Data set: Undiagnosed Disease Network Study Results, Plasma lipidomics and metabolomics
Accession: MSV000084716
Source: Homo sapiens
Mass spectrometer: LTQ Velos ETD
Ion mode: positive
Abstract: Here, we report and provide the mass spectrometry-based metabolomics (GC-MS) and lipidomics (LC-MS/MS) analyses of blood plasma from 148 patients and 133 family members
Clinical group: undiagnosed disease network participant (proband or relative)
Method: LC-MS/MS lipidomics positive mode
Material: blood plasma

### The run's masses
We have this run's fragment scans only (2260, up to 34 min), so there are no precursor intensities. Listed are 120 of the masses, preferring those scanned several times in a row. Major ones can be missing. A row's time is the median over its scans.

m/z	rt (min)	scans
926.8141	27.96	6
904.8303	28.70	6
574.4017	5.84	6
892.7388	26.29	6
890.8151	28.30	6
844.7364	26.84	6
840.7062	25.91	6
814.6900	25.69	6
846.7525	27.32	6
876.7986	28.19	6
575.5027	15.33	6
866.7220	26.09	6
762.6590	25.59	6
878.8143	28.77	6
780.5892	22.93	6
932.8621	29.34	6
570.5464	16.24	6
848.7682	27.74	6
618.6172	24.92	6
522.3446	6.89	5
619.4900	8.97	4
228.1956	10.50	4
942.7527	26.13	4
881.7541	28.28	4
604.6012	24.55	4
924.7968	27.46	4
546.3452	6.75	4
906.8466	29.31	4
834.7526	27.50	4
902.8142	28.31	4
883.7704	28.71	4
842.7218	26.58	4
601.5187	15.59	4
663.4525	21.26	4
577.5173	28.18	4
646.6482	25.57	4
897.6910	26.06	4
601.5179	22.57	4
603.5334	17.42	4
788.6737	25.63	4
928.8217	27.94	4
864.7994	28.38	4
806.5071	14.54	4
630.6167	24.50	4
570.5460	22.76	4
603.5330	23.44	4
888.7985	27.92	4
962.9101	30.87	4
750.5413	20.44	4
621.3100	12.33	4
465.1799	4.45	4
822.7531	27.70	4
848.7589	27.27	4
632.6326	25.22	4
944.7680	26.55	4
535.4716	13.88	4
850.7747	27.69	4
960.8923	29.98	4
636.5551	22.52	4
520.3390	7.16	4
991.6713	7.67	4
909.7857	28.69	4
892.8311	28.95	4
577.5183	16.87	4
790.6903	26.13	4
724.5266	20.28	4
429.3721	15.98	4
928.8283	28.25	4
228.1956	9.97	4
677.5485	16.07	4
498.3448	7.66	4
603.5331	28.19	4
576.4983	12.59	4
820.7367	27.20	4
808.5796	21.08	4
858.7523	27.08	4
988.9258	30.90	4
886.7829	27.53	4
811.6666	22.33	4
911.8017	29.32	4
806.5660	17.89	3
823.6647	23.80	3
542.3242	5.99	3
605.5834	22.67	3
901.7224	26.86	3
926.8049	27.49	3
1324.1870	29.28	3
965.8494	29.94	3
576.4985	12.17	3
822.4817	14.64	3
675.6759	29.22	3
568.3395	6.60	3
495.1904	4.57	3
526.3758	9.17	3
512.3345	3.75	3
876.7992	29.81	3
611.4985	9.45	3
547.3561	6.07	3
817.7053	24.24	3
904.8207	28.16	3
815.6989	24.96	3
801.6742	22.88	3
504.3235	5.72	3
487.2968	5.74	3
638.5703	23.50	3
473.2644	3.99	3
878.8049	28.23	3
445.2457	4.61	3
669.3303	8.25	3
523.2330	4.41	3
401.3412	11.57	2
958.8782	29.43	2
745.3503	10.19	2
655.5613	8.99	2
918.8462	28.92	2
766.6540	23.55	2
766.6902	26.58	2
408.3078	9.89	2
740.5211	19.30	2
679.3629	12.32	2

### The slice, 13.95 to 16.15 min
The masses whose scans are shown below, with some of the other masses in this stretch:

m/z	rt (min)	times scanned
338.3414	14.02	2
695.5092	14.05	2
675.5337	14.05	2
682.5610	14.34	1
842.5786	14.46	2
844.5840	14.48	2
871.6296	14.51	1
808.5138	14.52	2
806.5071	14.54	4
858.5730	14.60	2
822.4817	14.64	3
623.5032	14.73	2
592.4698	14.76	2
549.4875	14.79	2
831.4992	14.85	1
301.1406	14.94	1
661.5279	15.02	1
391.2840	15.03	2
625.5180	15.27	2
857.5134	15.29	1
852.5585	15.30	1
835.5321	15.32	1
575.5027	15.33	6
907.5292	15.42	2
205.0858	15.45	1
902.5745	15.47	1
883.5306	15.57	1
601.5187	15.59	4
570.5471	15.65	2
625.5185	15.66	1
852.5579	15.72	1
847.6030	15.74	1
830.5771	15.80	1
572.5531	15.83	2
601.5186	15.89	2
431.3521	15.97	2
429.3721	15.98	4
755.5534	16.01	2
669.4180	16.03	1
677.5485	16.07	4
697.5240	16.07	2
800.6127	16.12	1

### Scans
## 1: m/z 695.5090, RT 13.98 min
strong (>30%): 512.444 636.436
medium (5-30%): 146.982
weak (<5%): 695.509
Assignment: Lipid SM 32:2;O2 (C37H73N2O6P, [M+Na]+); chains and positions are not fixed.
Assigned peaks: 146.982 C2H5NaO4P+; 636.436 C34H64NNaO6P+; 695.509 precursor

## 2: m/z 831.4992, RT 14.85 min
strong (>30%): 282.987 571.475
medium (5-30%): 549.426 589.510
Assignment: A weak lead: PI 34:4, C43H75O13P, [M+H]+.
Assigned peaks: 549.426 C30H62O6P+

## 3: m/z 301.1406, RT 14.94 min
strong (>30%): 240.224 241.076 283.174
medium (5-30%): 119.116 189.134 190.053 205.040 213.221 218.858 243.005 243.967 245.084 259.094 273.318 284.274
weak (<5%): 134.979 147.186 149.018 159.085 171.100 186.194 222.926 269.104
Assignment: Ion formula probably C16H22NaO4+. This scan alone may not settle the call. Much of the strong signal is not assigned to this ion.

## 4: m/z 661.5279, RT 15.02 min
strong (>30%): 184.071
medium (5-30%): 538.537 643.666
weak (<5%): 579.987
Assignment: Ion formula probably C36H74N2O6P+. Much of the strong signal is not assigned to this ion.

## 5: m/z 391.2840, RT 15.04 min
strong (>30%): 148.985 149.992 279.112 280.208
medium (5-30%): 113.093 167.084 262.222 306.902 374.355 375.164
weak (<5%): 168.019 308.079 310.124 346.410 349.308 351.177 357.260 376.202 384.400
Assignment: Ion formula probably C24H39O4+. This scan alone may not settle the call. Much of the strong signal is not assigned to this ion.

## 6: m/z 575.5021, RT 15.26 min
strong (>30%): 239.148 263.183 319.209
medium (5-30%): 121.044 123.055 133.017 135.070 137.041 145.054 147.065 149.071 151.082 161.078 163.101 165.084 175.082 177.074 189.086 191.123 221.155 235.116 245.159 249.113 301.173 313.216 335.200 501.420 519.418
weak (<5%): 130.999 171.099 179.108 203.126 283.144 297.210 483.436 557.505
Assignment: Ion formula probably C37H67O4+. This scan alone may not settle the call. Much of the strong signal is not assigned to this ion.

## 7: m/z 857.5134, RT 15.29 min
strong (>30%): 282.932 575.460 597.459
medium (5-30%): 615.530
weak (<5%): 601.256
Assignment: Ion formula probably C43H79NaO13P+. Class: Glycerophospholipids. This scan alone may not settle the call.
Assigned peaks: 575.460 C36H64O3P+; 615.530 C38H72NaO4+

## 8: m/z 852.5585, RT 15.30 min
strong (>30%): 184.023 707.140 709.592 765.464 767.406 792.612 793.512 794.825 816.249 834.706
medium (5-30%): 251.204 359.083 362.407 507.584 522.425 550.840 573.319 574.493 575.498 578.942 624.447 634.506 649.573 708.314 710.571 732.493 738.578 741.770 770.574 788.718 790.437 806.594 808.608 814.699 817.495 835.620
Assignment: Ion formula probably C43H83NO13P+.

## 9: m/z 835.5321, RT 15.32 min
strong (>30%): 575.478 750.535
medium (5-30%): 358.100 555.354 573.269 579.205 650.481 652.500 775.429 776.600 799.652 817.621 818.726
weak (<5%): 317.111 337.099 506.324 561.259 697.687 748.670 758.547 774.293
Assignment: C43H80O13P+; most likely C43H79O13P as [M+H]+. No structure assigned. This scan alone may not settle the call.
Assigned peaks: 555.354 C30H51O9+; 573.269 C24H46O13P+; 575.478 C33H68O5P+; 650.481 C42H67O3P+•

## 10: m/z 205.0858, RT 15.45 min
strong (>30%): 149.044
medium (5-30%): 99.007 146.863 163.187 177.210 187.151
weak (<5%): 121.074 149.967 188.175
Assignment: Ion formula probably C12H13O3+. This scan alone may not settle the call. Much of the strong signal is not assigned to this ion.

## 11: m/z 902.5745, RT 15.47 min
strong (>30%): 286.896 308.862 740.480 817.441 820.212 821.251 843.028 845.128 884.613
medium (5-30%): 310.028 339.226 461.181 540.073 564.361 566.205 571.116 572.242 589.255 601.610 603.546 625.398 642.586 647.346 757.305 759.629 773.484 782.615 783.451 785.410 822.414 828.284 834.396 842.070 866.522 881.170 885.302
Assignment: Ion formula probably C47H85NO13P+. This ion alone may not settle the call. Much of the strong signal is not assigned to this ion.

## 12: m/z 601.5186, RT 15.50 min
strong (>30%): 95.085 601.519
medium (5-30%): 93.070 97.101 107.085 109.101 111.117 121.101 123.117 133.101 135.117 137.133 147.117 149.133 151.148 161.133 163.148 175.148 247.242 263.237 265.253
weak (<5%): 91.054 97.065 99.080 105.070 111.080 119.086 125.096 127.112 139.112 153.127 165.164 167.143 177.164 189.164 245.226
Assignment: C39H69O4+; most likely C39H70O5 as [M+H-H2O]+. No structure assigned.
Assigned peaks: 91.054 C7H7+; 93.070 C7H9+; 95.085 C7H11+; 97.065 C6H9O+; 97.101 C7H13+; 105.070 C8H9+; 107.085 C8H11+; 109.101 C8H13+; 111.080 C7H11O+; 111.117 C8H15+; 119.086 C9H11+; 121.101 C9H13+; 123.117 C9H15+; 133.101 C10H13+; 135.117 C10H15+; 137.133 C10H17+; 147.117 C11H15+; 149.133 C11H17+; 151.148 C11H19+; 153.127 C10H17O+; 161.133 C12H17+; 163.148 C12H19+; 165.164 C12H21+; 175.148 C13H19+; 177.164 C13H21+; 189.164 C14H21+; 245.226 C18H29+; 247.242 C18H31+; 263.237 C18H31O+; 265.253 C18H33O+; 601.519 precursor

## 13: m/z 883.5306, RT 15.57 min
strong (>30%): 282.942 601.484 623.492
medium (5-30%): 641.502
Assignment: A weak lead: PI 38:6, C47H79O13P, [M+H]+.
Assigned peaks: 601.484 C38H65O5+

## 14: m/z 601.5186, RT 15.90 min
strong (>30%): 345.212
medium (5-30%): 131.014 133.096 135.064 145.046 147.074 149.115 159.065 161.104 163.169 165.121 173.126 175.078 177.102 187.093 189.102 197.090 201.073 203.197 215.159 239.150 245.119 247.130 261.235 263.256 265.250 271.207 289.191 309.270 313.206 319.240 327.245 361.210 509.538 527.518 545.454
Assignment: Ion formula probably C39H69O4+. This scan alone may not settle the call. Much of the strong signal is not assigned to this ion.

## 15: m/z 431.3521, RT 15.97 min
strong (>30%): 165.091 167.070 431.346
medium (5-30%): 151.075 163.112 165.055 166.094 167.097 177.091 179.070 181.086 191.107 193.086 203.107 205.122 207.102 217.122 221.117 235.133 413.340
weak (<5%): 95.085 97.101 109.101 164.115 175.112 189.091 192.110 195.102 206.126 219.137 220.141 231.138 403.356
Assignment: Ion formula probably C28H47O3+. This scan alone may not settle the call.
Assigned peaks: 95.085 C7H11+; 151.075 C9H11O2+; 163.112 C11H15O+; 165.055 C9H9O3+; 165.091 C10H13O2+; 167.070 C9H11O3+; 177.091 C11H13O2+; 179.070 C10H11O3+; 181.086 C10H13O3+; 189.091 C12H13O2+; 191.107 C12H15O2+; 193.086 C11H13O3+; 203.107 C13H15O2+; 205.122 C13H17O2+; 207.102 C12H15O3+; 217.122 C14H17O2+; 219.137 C14H19O2+; 221.117 C13H17O3+; 235.133 C14H19O3+; 403.356 C27H47O2+; 413.340 C28H45O2+

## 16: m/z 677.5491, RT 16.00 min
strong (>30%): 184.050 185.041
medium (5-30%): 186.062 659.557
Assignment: Ion formula probably C37H76N2O6P+. What was isolated is the M+2 isotope of that ion.

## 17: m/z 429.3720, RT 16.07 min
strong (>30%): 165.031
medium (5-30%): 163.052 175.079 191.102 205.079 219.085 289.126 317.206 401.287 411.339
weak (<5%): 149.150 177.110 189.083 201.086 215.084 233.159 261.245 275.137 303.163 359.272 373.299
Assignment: The ion is C29H49O2+. This scan alone may not settle the call. Much of the strong signal is not assigned to this ion.

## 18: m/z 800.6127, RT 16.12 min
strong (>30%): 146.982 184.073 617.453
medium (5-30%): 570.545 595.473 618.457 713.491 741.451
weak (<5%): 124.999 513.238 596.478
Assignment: Ion formula probably C45H87NO8P+.
Assigned peaks: 184.073 C5H15NO4P+; 570.545 C35H72NO4+; 595.473 C35H66NO4P+•; 617.453 C34H66O7P+

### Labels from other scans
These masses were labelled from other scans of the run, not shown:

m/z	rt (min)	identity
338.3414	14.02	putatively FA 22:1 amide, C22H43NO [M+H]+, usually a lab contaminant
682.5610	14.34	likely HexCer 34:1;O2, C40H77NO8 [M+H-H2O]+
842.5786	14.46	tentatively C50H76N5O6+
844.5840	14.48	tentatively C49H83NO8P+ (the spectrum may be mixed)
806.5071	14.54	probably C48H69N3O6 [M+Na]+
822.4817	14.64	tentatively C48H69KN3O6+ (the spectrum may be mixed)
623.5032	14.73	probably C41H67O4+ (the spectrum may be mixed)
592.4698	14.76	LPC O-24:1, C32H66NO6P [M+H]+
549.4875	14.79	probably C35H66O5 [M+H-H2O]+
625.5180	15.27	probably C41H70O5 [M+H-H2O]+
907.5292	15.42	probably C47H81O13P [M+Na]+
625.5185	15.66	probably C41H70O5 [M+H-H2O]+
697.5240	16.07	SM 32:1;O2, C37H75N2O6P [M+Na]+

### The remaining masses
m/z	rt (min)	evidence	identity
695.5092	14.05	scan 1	SM 32:2;O2, C37H73N2O6P [M+Na]+
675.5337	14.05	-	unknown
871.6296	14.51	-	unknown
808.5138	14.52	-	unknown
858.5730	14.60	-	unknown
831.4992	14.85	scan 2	tentatively PI 34:4, C43H75O13P [M+H]+
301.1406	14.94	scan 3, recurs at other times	tentatively C16H22NaO4+ (the spectrum may be mixed) (perhaps background, or a peak's tail)
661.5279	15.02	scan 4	tentatively C36H74N2O6P+ (the spectrum may be mixed)
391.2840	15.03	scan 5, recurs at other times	tentatively C24H39O4+ (the spectrum may be mixed) (perhaps background, or a peak's tail)
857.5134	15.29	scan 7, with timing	probably [M+Na]+ of the molecule that gives 835.5321 (C43H79O13P)
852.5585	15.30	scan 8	tentatively C43H83NO13P+
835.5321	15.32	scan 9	probably C43H79O13P [M+H]+
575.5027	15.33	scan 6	tentatively C37H67O4+ (the spectrum may be mixed)
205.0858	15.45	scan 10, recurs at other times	tentatively C12H13O3+ (the spectrum may be mixed) (perhaps background, or a peak's tail)
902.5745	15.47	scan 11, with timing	probably [M+NH4]+ of the molecule that gives 907.5292 (C47H81O13P)
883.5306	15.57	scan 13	tentatively PI 38:6, C47H79O13P [M+H]+
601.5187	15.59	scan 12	probably C39H70O5 [M+H-H2O]+
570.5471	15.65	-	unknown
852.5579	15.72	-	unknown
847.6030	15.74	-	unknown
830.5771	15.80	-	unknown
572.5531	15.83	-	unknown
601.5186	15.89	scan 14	tentatively C39H69O4+ (the spectrum may be mixed)
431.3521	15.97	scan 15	tentatively C28H47O3+
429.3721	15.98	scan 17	probably C29H49O2+ (the spectrum may be mixed)
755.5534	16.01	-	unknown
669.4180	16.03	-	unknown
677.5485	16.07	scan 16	perhaps an isotope peak of C37H76N2O6P+
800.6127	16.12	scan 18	tentatively C45H87NO8P+

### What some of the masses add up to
- At 15.32 min, 2 masses probably come from one molecule, C43H79O13P: 835.5321 [M+H]+ and 857.5134 [M+Na]+.
- At 15.42 min, 2 masses probably come from one molecule, C47H81O13P: 907.5292 [M+Na]+ and 902.5745 [M+NH4]+.